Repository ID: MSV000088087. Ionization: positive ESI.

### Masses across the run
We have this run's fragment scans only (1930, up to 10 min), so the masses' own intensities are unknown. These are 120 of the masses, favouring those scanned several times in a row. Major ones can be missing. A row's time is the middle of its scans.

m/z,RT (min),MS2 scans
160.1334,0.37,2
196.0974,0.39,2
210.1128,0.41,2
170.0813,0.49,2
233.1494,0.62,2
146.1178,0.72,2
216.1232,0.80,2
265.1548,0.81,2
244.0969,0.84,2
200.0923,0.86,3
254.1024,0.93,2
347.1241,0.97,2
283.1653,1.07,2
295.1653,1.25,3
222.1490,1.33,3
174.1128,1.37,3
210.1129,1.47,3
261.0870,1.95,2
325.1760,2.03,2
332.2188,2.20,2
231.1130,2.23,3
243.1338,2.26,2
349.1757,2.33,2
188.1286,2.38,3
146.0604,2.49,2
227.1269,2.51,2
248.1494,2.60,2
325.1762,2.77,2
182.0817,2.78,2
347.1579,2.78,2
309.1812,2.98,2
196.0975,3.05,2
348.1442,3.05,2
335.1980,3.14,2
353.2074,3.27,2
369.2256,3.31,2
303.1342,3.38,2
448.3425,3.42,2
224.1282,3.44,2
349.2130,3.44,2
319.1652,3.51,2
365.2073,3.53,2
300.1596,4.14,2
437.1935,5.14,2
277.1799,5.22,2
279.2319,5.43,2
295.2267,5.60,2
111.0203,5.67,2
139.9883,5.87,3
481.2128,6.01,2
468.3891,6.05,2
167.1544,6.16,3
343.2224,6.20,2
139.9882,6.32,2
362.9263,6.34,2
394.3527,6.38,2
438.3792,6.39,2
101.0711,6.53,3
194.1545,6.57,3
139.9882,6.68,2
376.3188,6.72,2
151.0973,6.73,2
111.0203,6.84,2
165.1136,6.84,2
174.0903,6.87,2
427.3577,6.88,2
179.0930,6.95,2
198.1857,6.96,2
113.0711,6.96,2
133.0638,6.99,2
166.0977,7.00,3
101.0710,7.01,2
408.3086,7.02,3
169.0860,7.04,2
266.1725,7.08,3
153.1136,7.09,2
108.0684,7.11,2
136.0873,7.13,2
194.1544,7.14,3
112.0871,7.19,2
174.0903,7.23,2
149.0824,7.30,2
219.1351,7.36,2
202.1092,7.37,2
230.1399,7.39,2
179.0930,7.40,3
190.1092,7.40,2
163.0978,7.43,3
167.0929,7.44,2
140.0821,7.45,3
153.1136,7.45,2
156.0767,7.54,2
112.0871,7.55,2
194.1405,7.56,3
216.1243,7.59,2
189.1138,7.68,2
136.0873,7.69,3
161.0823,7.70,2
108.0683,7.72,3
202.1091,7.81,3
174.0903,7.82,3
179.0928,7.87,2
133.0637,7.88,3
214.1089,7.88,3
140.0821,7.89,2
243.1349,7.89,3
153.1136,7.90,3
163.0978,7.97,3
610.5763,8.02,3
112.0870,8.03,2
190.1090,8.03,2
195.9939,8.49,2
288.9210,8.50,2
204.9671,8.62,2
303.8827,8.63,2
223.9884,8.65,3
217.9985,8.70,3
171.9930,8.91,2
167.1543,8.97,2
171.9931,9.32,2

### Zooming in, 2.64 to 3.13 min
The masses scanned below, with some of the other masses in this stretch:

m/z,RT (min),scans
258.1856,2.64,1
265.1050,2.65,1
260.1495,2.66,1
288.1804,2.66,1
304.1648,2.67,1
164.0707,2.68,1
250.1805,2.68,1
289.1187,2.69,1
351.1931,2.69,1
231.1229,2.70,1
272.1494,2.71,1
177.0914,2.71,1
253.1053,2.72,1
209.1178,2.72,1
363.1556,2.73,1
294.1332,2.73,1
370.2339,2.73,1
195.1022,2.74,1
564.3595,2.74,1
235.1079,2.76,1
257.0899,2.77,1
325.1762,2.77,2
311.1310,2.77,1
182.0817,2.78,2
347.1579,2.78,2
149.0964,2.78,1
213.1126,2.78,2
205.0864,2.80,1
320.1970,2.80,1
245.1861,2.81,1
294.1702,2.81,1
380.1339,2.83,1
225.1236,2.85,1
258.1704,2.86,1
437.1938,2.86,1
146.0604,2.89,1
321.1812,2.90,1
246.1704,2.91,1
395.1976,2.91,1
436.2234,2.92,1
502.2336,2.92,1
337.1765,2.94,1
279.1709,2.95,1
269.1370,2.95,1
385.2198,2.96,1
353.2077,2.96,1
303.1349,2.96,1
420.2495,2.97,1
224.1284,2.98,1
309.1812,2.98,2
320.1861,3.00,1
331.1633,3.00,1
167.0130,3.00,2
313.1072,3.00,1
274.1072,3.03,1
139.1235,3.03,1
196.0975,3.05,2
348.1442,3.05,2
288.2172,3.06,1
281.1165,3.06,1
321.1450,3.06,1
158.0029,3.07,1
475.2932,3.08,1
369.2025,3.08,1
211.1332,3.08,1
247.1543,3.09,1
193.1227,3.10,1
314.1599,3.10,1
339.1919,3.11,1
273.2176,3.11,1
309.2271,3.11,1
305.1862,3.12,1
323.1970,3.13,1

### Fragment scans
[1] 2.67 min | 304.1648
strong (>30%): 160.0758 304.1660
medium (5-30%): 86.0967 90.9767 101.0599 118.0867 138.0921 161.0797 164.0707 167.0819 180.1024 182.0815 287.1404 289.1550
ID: Tentatively Val-trp, CC(C)C(N)C(=O)NC(Cc1c[nH]c2ccccc12)C(=O)O or a related isomer (C16H21N3O3, [M+H]+). A better scan would help confirm this. (p = 0.56).
Peaks:
- 86.0967 = C5H12N+
- 101.0599 = C5H9O2+
- 118.0867 = C5H12NO2+ loss of C11H10N2O
- 138.0921 = C8H12NO+ loss of C8H10N2O2
- 160.0758 = C10H10NO+ loss of C6H12N2O2
- 164.0707 = C9H10NO2+ loss of C7H12N2O
- 167.0819 = C8H11N2O2+ loss of C8H11NO
- 180.1024 = C10H14NO2+ loss of C6H8N2O
- 182.0815 = C9H12NO3+ loss of C7H10N2
- 287.1404 = C16H19N2O3+ loss of NH3
- 304.1660 = precursor

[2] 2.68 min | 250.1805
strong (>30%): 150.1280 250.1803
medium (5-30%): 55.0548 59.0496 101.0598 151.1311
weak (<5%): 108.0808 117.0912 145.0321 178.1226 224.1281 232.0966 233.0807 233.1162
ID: Ion formula C15H24NO2+; adduct and structure open. (p = 1.00).
Peaks:
- 55.0548 = C4H7+ loss of C11H17NO2
- 59.0496 = C3H7O+ loss of C12H17NO
- 101.0598 = C5H9O2+ loss of C10H15N
- 108.0808 = C7H10N+ loss of C8H14O2
- 117.0912 = C6H13O2+ loss of C9H11N
- 150.1280 = C10H16N+ loss of C5H8O2
- 178.1226 = C11H16NO+ loss of C4H8O
- 250.1803 = precursor

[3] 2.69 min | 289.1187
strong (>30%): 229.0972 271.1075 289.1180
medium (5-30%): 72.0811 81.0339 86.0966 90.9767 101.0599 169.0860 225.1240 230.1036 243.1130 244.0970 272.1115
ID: Ion formula C15H17N2O4+; adduct and structure open. (p = 0.99).
Peaks:
- 72.0811 = C4H10N+
- 81.0339 = C5H5O+
- 86.0966 = C5H12N+
- 101.0599 = C5H9O2+ loss of C10H8N2O2
- 169.0860 = C9H13O3+ loss of C6H4N2O
- 229.0972 = C13H13N2O2+ loss of C2H4O2
- 243.1130 = C14H15N2O2+ loss of CH2O2
- 244.0970 = C14H14NO3+ loss of CH3NO
- 271.1075 = C15H15N2O3+ loss of H2O
- 289.1180 = precursor

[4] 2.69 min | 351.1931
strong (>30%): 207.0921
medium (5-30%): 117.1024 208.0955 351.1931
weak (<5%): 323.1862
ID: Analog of Pratosartan (CCCc1nc2c(n1Cc1ccc(-c3ccccc3-c3nn[nH]n3)cc1)C(=O)CCCC2); mass difference -76.0313, -C6H4. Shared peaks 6, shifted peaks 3. Formula C19H22N6O, [M+H]+. The link is tentative.
Peaks:
- 117.1024 = C5H13N2O+
- 207.0921 = C14H11N2+ loss of C5H12N4O
- 351.1931 = precursor

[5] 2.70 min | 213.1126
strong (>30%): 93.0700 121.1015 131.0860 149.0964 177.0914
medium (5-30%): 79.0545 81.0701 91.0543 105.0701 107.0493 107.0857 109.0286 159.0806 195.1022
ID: Ion formula C11H17O4+; adduct and structure open. (p = 1.00).
Peaks:
- 79.0545 = C6H7+ loss of C5H10O4
- 81.0701 = C6H9+ loss of C5H8O4
- 91.0543 = C7H7+ loss of C4H10O4
- 93.0700 = C7H9+ loss of C4H8O4
- 105.0701 = C8H9+ loss of C3H8O4
- 107.0493 = C7H7O+ loss of C4H10O3
- 107.0857 = C8H11+ loss of C3H6O4
- 109.0286 = C6H5O2+ loss of C5H12O2
- 121.1015 = C9H13+ loss of C2H4O4
- 131.0860 = C10H11+
- 149.0964 = C10H13O+ loss of CH2O2 + H2O
- 159.0806 = C11H11O+ loss of 3 H2O
- 177.0914 = C11H13O2+ loss of 2 H2O
- 195.1022 = C11H15O3+ loss of H2O

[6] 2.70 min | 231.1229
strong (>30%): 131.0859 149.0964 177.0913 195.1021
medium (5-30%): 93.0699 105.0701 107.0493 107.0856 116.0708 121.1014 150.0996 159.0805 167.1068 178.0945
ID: C11H19O5+; most likely C11H18O5 as [M+H]+. No structure assigned. (p = 0.94).
Peaks:
- 93.0699 = C7H9+ loss of C4H10O5
- 105.0701 = C8H9+
- 107.0493 = C7H7O+
- 107.0856 = C8H11+ loss of C3H8O5
- 121.1014 = C9H13+ loss of C2H6O5
- 131.0859 = C10H11+
- 149.0964 = C10H13O+
- 159.0805 = C11H11O+
- 167.1068 = C10H15O2+ loss of CH2O2 + H2O
- 177.0913 = C11H13O2+ loss of 3 H2O
- 195.1021 = C11H15O3+ loss of 2 H2O

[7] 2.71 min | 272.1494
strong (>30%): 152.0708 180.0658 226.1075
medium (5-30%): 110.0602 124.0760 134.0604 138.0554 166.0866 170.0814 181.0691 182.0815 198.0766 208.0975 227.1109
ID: C13H22NO5+; most likely C13H21NO5 as [M+H]+. No structure assigned. (p = 0.93).
Peaks:
- 110.0602 = C6H8NO+ loss of C7H14O4
- 124.0760 = C7H10NO+ loss of C6H12O4
- 134.0604 = C8H8NO+
- 138.0554 = C7H8NO2+ loss of C6H14O3
- 152.0708 = C8H10NO2+ loss of C5H12O3
- 166.0866 = C9H12NO2+ loss of C4H10O3
- 170.0814 = C8H12NO3+ loss of C5H10O2
- 182.0815 = C9H12NO3+ loss of C4H10O2
- 198.0766 = C9H12NO4+ loss of C4H10O
- 208.0975 = C11H14NO3+
- 226.1075 = C11H16NO4+ loss of C2H6O

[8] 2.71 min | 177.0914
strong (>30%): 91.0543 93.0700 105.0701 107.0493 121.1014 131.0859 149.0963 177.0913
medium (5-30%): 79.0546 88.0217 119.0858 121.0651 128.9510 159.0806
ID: Ion formula C11H13O2+; adduct and structure open. (p = 1.00).
Peaks:
- 79.0546 = C6H7+ loss of C5H6O2
- 91.0543 = C7H7+ loss of C4H6O2
- 93.0700 = C7H9+ loss of C4H4O2
- 105.0701 = C8H9+ loss of C3H4O2
- 107.0493 = C7H7O+ loss of C4H6O
- 119.0858 = C9H11+ loss of C2H2O2
- 121.0651 = C8H9O+ loss of C3H4O
- 121.1014 = C9H13+ loss of C2O2
- 131.0859 = C10H11+ loss of CH2O2
- 149.0963 = C10H13O+ loss of CO
- 159.0806 = C11H11O+ loss of H2O
- 177.0913 = precursor

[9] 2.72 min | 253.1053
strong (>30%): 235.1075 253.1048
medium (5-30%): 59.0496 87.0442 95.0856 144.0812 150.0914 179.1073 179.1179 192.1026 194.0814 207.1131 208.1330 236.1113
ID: Appears at about the same time as scan 6, and together they fit one molecule, C11H18O5, as [M+H]+ there and [M+Na]+ here. That would make the ion C11H18NaO5+.

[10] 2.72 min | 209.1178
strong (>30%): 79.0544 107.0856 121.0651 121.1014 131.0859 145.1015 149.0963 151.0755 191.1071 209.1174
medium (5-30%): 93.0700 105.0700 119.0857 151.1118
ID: Formula only (level 4): ion C12H17O3+; adduct uncertain.
Peaks:
- 79.0544 = C6H7+ loss of C6H10O3
- 93.0700 = C7H9+ loss of C5H8O3
- 105.0700 = C8H9+ loss of C4H8O3
- 107.0856 = C8H11+ loss of C4H6O3
- 119.0857 = C9H11+ loss of C3H6O3
- 121.0651 = C8H9O+ loss of C4H8O2
- 121.1014 = C9H13+ loss of C3H4O3
- 131.0859 = C10H11+ loss of C2H6O3
- 145.1015 = C11H13+ loss of CH2O2 + H2O
- 149.0963 = C10H13O+ loss of C2H4O2
- 151.0755 = C9H11O2+ loss of C3H6O
- 151.1118 = C10H15O+ loss of C2H2O2
- 191.1071 = C12H15O2+ loss of H2O
- 209.1174 = precursor

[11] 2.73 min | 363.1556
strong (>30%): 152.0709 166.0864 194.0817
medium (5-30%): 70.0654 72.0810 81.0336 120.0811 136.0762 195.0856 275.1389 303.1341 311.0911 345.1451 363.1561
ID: C18H23N2O6+; most likely C18H22N2O6 as [M+H]+. No structure assigned. (p = 0.93).
Peaks:
- 70.0654 = C4H8N+
- 72.0810 = C4H10N+
- 81.0336 = C5H5O+
- 120.0811 = C8H10N+
- 136.0762 = C8H10NO+
- 152.0709 = C8H10NO2+
- 166.0864 = C9H12NO2+ loss of C9H11NO4
- 194.0817 = C10H12NO3+ loss of C8H11NO3
- 275.1389 = C15H19N2O3+ loss of C3H4O3
- 303.1341 = C16H19N2O4+ loss of C2H4O2
- 345.1451 = C18H21N2O5+ loss of H2O
- 363.1561 = precursor

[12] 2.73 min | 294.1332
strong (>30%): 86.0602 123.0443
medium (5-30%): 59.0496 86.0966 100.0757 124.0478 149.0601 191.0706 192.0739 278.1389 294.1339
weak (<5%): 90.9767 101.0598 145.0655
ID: Ion formula C15H20NO5+; adduct and structure open. (p = 1.00).
Peaks:
- 59.0496 = C3H7O+
- 86.0602 = C4H8NO+
- 86.0966 = C5H12N+
- 100.0757 = C5H10NO+ loss of C10H10O4
- 101.0598 = C5H9O2+ loss of C10H11NO3
- 123.0443 = C7H7O2+ loss of C8H13NO3
- 145.0655 = C10H9O+ loss of C5H11NO4
- 149.0601 = C9H9O2+ loss of C6H11NO3
- 191.0706 = C11H11O3+ loss of C4H9NO2
- 294.1339 = precursor

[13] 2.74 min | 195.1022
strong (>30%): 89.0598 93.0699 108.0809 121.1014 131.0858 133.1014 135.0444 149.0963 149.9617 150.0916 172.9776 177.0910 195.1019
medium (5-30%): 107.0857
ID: Comes out with scan 6, and the two masses fit one molecule, C11H18O5, as [M+H]+ there and [M+H-2H2O]+ here. The ion is then C11H15O3+.
Peaks:
- 93.0699 = C7H9+ loss of C4H6O3
- 107.0857 = C8H11+ loss of C3H4O3
- 121.1014 = C9H13+ loss of C2H2O3
- 131.0858 = C10H11+ loss of CH2O2 + H2O
- 133.1014 = C10H13+ loss of CH2O3
- 135.0444 = C8H7O2+ loss of C3H8O
- 149.0963 = C10H13O+ loss of CH2O2
- 177.0910 = C11H13O2+ loss of H2O
- 195.1019 = precursor

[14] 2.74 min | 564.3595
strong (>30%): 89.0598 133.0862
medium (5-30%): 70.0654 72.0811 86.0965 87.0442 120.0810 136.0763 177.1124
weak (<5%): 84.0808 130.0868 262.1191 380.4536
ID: Likely dodecaethylene glycol, OCCOCCOCCOCCOCCOCCOCCOCCOCCOCCOCCOCCO (C24H50O13, [M+NH4]+). (p = 0.73).
Peaks:
- 87.0442 = C4H7O2+
- 89.0598 = C4H9O2+ (*CCOCCO)
- 133.0862 = C6H13O3+ (*CCOCCOCCO)
- 177.1124 = C8H17O4+ (*CCOCCOCCOCCO)
Possible structures for C24H50O13 [M+NH4]+ (probability):
- dodecaethylene glycol, OCCOCCOCCOCCOCCOCCOCCOCCOCCOCCOCCOCCO (0.73)
- other (0.27)

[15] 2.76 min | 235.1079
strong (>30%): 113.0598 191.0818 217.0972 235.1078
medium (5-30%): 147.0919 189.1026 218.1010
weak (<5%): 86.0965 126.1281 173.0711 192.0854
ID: Ion formula C12H15N2O3+; adduct and structure open. (p = 1.00).
Peaks:
- 113.0598 = C6H9O2+ loss of C6H6N2O
- 147.0919 = C9H11N2+ loss of C3H4O3
- 173.0711 = C10H9N2O+ loss of C2H6O2
- 189.1026 = C11H13N2O+ loss of CH2O2
- 191.0818 = C10H11N2O2+ loss of C2H4O
- 217.0972 = C12H13N2O2+ loss of H2O
- 235.1078 = precursor

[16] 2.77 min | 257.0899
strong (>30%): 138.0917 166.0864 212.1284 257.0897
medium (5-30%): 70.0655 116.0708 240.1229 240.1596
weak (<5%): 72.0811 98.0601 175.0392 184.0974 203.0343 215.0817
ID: Tentatively 4-(2-hydroxyethyl)-6,7-dimethyl-1H-quinoxaline-2,3-dione, Cc1cc2[nH]c(=O)c(=O)n(CCO)c2cc1C (C12H14N2O3, [M+Na]+). Another ion of the same compound would help confirm this. (p = 0.51).
Peaks:
- 70.0655 = C4H8N+ loss of C8H6NNaO3
- 72.0811 = C4H10N+ loss of C8H4NNaO3
- 98.0601 = C5H8NO+ loss of C7H6NNaO2
- 116.0708 = C5H10NO2+ loss of C7H4NNaO
- 138.0917 = C8H12NO+ loss of C4H2NNaO2
- 166.0864 = C9H12NO2+ loss of C3H2NNaO
- 175.0392 = C10H7O3+ loss of C2H7N2Na
- 215.0817 = C12H11N2O2+
- 257.0897 = precursor

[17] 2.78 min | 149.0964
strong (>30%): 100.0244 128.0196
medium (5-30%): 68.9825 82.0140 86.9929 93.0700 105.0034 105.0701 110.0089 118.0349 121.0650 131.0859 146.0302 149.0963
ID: Best ion formula, uncertain: C10H13O+. Possibly formed in the source. Some main peaks are unassigned, so the spectrum may be mixed.

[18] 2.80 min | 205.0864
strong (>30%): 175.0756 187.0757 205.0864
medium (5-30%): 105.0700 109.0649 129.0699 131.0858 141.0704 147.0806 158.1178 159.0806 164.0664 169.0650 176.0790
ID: Ion formula C12H13O3+; adduct and structure open. (p = 1.00).
Peaks:
- 105.0700 = C8H9+ loss of C4H4O3
- 109.0649 = C7H9O+ loss of C5H4O2
- 129.0699 = C10H9+ loss of C2H4O3
- 131.0858 = C10H11+ loss of C2H2O3
- 141.0704 = C11H9+ loss of CH2O2 + H2O
- 147.0806 = C10H11O+ loss of C2H2O2
- 159.0806 = C11H11O+ loss of CH2O2
- 169.0650 = C12H9O+ loss of 2 H2O
- 175.0756 = C11H11O2+ loss of CH2O
- 187.0757 = C12H11O2+ loss of H2O
- 205.0864 = precursor

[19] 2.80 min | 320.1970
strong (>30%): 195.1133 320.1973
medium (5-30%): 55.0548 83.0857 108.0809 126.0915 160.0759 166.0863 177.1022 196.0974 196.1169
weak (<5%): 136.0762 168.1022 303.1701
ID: Best formula C17H25N3O3 as [M+H]+; not identified further.
Peaks:
- 55.0548 = C4H7+
- 83.0857 = C6H11+
- 108.0809 = C7H10N+
- 126.0915 = C7H12NO+ loss of C10H14N2O2
- 136.0762 = C8H10NO+ loss of C9H16N2O2
- 160.0759 = C10H10NO+ loss of C7H16N2O2
- 166.0863 = C9H12NO2+ loss of C8H14N2O
- 168.1022 = C9H14NO2+ loss of C8H12N2O
- 177.1022 = C10H13N2O+ loss of C7H13NO2
- 195.1133 = C10H15N2O2+ loss of C7H11NO
- 196.0974 = C10H14NO3+ loss of C7H12N2
- 303.1701 = C17H23N2O3+ loss of NH3
- 320.1973 = precursor

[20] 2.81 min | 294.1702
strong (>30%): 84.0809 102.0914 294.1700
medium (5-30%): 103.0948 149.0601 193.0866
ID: Ion formula C16H24NO4+; adduct and structure open. (p = 1.00).
Peaks:
- 84.0809 = C5H10N+
- 102.0914 = C5H12NO+ loss of C11H12O3
- 149.0601 = C9H9O2+ loss of C7H15NO2
- 193.0866 = C11H13O3+ loss of C5H11NO
- 294.1700 = precursor

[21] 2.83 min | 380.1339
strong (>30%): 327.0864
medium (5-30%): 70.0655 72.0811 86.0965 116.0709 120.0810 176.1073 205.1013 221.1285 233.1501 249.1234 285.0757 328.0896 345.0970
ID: Ion formula C18H22NO8+; adduct and structure open. (p = 0.96).
Peaks:
- 176.1073 = C11H14NO+
- 205.1013 = C16H13+
- 285.0757 = C16H13O5+
- 327.0864 = C18H15O6+ loss of 2 H2O + NH3
- 345.0970 = C18H17O7+ loss of H2O + NH3

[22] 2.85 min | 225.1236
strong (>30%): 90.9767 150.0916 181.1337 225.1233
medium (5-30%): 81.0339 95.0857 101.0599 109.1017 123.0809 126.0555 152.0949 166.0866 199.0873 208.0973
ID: Best ion formula, uncertain: C11H17N2O3+. (p = 0.86).
Peaks:
- 81.0339 = C5H5O+ loss of C6H12N2O2
- 95.0857 = C7H11+ loss of C4H6N2O3
- 101.0599 = C5H9O2+ loss of C6H8N2O
- 109.1017 = C8H13+ loss of C3H4N2O3
- 123.0809 = C8H11O+ loss of C3H6N2O2
- 126.0555 = C6H8NO2+ loss of C5H9NO
- 150.0916 = C9H12NO+ loss of C2H5NO2
- 166.0866 = C9H12NO2+ loss of C2H5NO
- 181.1337 = C10H17N2O+ loss of CO2
- 208.0973 = C11H14NO3+ loss of NH3
- 225.1233 = precursor
Possible structures for C11H16N2O3 [M+H]+ (probability):
- Butalbital, C=CCC1(CC(C)C)C(=O)NC(=O)NC1=O (0.10)
- Talbutal, C=CCC1(C(C)CC)C(=O)NC(=O)NC1=O (0.06)
- Enallylpropymal, C=CCC1(C(C)C)C(=O)NC(=O)N(C)C1=O (0.04)
- other (0.80)

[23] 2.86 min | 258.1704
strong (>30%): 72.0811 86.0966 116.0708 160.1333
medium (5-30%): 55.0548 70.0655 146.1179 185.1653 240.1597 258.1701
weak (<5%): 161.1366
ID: C13H24NO4+; most likely C13H23NO4 as [M+H]+. No structure assigned. (p = 0.87). Likely class: Carboxylic acids and derivatives.
Peaks:
- 55.0548 = C4H7+
- 70.0655 = C4H8N+ loss of C9H16O4
- 72.0811 = C4H10N+ loss of C9H14O4
- 86.0966 = C5H12N+ loss of C8H12O4
- 116.0708 = C5H10NO2+ loss of C8H14O2
- 146.1179 = C7H16NO2+ loss of C6H8O2
- 160.1333 = C8H18NO2+ loss of C5H6O2
- 240.1597 = C13H22NO3+ loss of H2O
- 258.1701 = precursor
Possible structures for C13H23NO4 [M+H]+ (probability):
- CCCCCC(O)CC(=O)N1CCCC1C(=O)O (in silico) (0.12)
- other (0.88)

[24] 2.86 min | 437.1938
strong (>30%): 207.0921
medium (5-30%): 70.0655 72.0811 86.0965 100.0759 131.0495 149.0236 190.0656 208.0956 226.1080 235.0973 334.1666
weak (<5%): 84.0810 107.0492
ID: By mass alone: 100.0759 C5H10NO+, 86.0965 C5H12N+, 72.0811 C4H10N+, 70.0655 C4H8N+.

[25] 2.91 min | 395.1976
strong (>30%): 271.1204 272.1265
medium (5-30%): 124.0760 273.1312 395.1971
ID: Best ion formula, uncertain: C23H27N2O4+. (p = 0.81).
Peaks:
- 124.0760 = C7H10NO+
- 271.1204 = C16H17NO3+•
- 395.1971 = precursor

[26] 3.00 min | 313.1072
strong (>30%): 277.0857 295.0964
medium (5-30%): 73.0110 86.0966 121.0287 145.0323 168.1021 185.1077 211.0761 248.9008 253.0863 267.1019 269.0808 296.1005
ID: Mass differences fit H2O to 295.0964, 2 H2O to 277.0857, CH2O2 to 267.1019, C2H4O2 to 253.0863. Formula candidates: C10H21N2O7S+, score 0.61. If right, neutral C10H20N2O7S, [M+H]+. Under C10H21N2O7S+: assigned ions: 295.0964 C10H19N2O6S+, 277.0857 C10H17N2O5S+, 269.0808 C8H17N2O6S+, 267.1019 C9H19N2O5S+, 253.0863 C8H17N2O5S+, 168.1021 C9H14NO2+, 145.0323 C6H9O2S+, 121.0287 C7H5O2+, 86.0966 C5H12N+, 73.0110 C3H5S+.

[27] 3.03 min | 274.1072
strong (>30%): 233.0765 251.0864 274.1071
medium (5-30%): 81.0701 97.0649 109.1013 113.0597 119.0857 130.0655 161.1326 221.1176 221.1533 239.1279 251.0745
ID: Best ion formula, uncertain: C15H16NO4+. A better scan would help confirm this.

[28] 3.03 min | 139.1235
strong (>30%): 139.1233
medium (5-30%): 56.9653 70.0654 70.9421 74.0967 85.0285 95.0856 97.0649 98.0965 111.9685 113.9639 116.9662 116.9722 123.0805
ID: Best ion formula, uncertain: C8H15N2+. This spectrum alone may not be enough to confirm it.

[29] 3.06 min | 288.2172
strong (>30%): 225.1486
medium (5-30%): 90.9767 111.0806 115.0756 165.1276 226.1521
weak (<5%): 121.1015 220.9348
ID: C15H30NO4+; most likely C15H26O4 as [M+NH4]+. No structure assigned. (p = 0.84).
Peaks:
- 111.0806 = C7H11O+ loss of C8H19NO3
- 115.0756 = C6H11O2+ loss of C9H19NO2
- 121.1015 = C9H13+
- 225.1486 = C13H21O3+

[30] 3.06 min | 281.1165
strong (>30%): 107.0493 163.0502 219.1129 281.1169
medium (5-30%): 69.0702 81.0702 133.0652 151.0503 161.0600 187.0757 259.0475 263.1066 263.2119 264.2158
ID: Ion formula C18H17O3+; adduct and structure open. A better scan would help confirm this. Some main peaks are unassigned, so the spectrum may be mixed.

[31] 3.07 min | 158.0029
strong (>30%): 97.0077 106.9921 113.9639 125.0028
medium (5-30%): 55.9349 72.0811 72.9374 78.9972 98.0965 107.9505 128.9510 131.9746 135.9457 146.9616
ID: Unassigned.

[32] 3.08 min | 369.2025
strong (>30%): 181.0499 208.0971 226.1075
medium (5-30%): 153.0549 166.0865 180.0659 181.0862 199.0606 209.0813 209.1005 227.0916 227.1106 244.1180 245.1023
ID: Formula candidates: C18H29N2O6+, score 0.51. If right, neutral C18H28N2O6, [M+H]+. Under C18H29N2O6+: assigned ions: 245.1023 C11H17O6+, 244.1180 C11H18NO5+, 227.0916 C11H15O5+, 226.1075 C11H16NO4+, 209.0813 C11H13O4+, 208.0971 C11H14NO3+, 199.0606 C9H11O5+, 181.0862 C10H13O3+, 181.0499 C9H9O4+, 180.0659 C9H10NO3+, 166.0865 C9H12NO2+, 153.0549 C8H9O3+.

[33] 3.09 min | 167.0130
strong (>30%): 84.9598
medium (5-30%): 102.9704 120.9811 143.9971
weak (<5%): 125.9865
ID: Reads as inorganic or metal-containing ion. (p = 0.80)

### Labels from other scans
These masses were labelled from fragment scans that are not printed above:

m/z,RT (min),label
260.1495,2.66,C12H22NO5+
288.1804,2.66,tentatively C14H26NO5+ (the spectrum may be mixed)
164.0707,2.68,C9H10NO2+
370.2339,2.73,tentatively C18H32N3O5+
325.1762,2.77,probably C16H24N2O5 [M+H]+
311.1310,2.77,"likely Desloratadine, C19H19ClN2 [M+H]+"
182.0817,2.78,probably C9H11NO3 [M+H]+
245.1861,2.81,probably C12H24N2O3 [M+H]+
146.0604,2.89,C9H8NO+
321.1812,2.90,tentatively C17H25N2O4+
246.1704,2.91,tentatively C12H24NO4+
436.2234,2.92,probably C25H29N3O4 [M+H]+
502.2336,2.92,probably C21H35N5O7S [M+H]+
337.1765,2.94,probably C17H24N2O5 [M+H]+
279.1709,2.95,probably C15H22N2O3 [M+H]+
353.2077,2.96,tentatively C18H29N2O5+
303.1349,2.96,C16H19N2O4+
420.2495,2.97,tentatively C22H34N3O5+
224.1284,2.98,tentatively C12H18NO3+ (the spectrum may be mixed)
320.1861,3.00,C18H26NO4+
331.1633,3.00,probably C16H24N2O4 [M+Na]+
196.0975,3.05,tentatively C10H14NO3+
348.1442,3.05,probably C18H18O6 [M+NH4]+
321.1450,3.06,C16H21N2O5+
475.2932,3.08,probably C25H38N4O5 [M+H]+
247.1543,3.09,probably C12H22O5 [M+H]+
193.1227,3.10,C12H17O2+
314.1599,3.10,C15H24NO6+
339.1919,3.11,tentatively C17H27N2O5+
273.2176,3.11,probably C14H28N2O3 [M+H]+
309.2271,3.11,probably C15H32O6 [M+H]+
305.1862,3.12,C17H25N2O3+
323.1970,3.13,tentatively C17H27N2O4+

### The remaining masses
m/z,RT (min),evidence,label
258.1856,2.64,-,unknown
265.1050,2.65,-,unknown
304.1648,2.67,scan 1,"tentatively Val-trp or an isomer, C16H21N3O3 [M+H]+"
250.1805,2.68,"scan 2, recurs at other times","C15H24NO2+ (perhaps background, or a peak's tail)"
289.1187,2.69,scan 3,C15H17N2O4+
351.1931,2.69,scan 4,probably C19H22N6O [M+H]+
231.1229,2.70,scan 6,probably C11H18O5 [M+H]+
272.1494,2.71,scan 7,probably C13H21NO5 [M+H]+
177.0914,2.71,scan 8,C11H13O2+
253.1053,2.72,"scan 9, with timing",probably [M+Na]+ of the molecule that gives 231.1229 (C11H18O5)
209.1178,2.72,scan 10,C12H17O3+
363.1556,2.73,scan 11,probably C18H22N2O6 [M+H]+
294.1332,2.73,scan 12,C15H20NO5+
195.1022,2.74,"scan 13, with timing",probably [M+H-2H2O]+ of the molecule that gives 231.1229 (C11H18O5)
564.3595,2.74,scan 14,"likely dodecaethylene glycol, C24H50O13 [M+NH4]+, usually a lab contaminant"
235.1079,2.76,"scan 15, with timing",probably [M+H]+ of the molecule that gives 257.0899 (C12H14N2O3)
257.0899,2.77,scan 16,"tentatively 4-(2-hydroxyethyl)-6,7-dimethyl-1H-quinoxaline-2,3-dione, C12H14N2O3 [M+Na]+"
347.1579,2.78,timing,probably [M+Na]+ of the molecule that gives 325.1762 (C16H24N2O5)
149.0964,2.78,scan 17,tentatively C10H13O+ (the spectrum may be mixed)
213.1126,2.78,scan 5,C11H17O4+
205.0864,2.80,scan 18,C12H13O3+
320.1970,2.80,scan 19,probably C17H25N3O3 [M+H]+
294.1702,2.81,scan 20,C16H24NO4+
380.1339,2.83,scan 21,C18H22NO8+
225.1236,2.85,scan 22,tentatively C11H17N2O3+
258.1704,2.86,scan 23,probably C13H23NO4 [M+H]+
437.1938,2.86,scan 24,unknown
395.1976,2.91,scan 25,tentatively C23H27N2O4+
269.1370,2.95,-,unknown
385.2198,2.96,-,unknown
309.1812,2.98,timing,probably [M+H]+ of the molecule that gives 331.1633 (C16H24N2O4)
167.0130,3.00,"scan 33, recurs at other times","probably an inorganic or metal-containing ion (perhaps background, or a peak's tail)"
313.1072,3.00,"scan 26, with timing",probably [M+H-H2O]+ of the molecule that gives 348.1442 (C18H18O6)
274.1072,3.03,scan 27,tentatively C15H16NO4+
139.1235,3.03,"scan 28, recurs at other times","tentatively C8H15N2+ (perhaps background, or a peak's tail)"
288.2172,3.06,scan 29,probably C15H26O4 [M+NH4]+
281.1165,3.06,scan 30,probably C18H17O3+ (the spectrum may be mixed)
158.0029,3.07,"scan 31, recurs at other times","unknown (perhaps background, or a peak's tail)"
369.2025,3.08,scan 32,unknown
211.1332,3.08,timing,probably [M+H-2H2O]+ of the molecule that gives 247.1543 (C12H22O5)

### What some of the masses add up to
- At 2.70 min, 3 masses probably come from one molecule, C11H18O5: 231.1229 [M+H]+, 253.1053 [M+Na]+ and 195.1022 [M+H-2H2O]+.
- At 2.77 min, 2 masses probably come from one molecule, tentatively 4-(2-hydroxyethyl)-6,7-dimethyl-1H-quinoxaline-2,3-dione (C12H14N2O3): 257.0899 [M+Na]+ and 235.1079 [M+H]+.
- At 2.77 min, 2 masses probably come from one molecule, C16H24N2O5: 325.1762 [M+H]+ and 347.1579 [M+Na]+.
- At 3.00 min, 2 masses probably come from one molecule, C16H24N2O4: 331.1633 [M+Na]+ and 309.1812 [M+H]+.
- At 3.05 min, 2 masses probably come from one molecule, C18H18O6: 348.1442 [M+NH4]+ and 313.1072 [M+H-H2O]+.
- At 3.09 min, 2 masses probably come from one molecule, C12H22O5: 247.1543 [M+H]+ and 211.1332 [M+H-2H2O]+.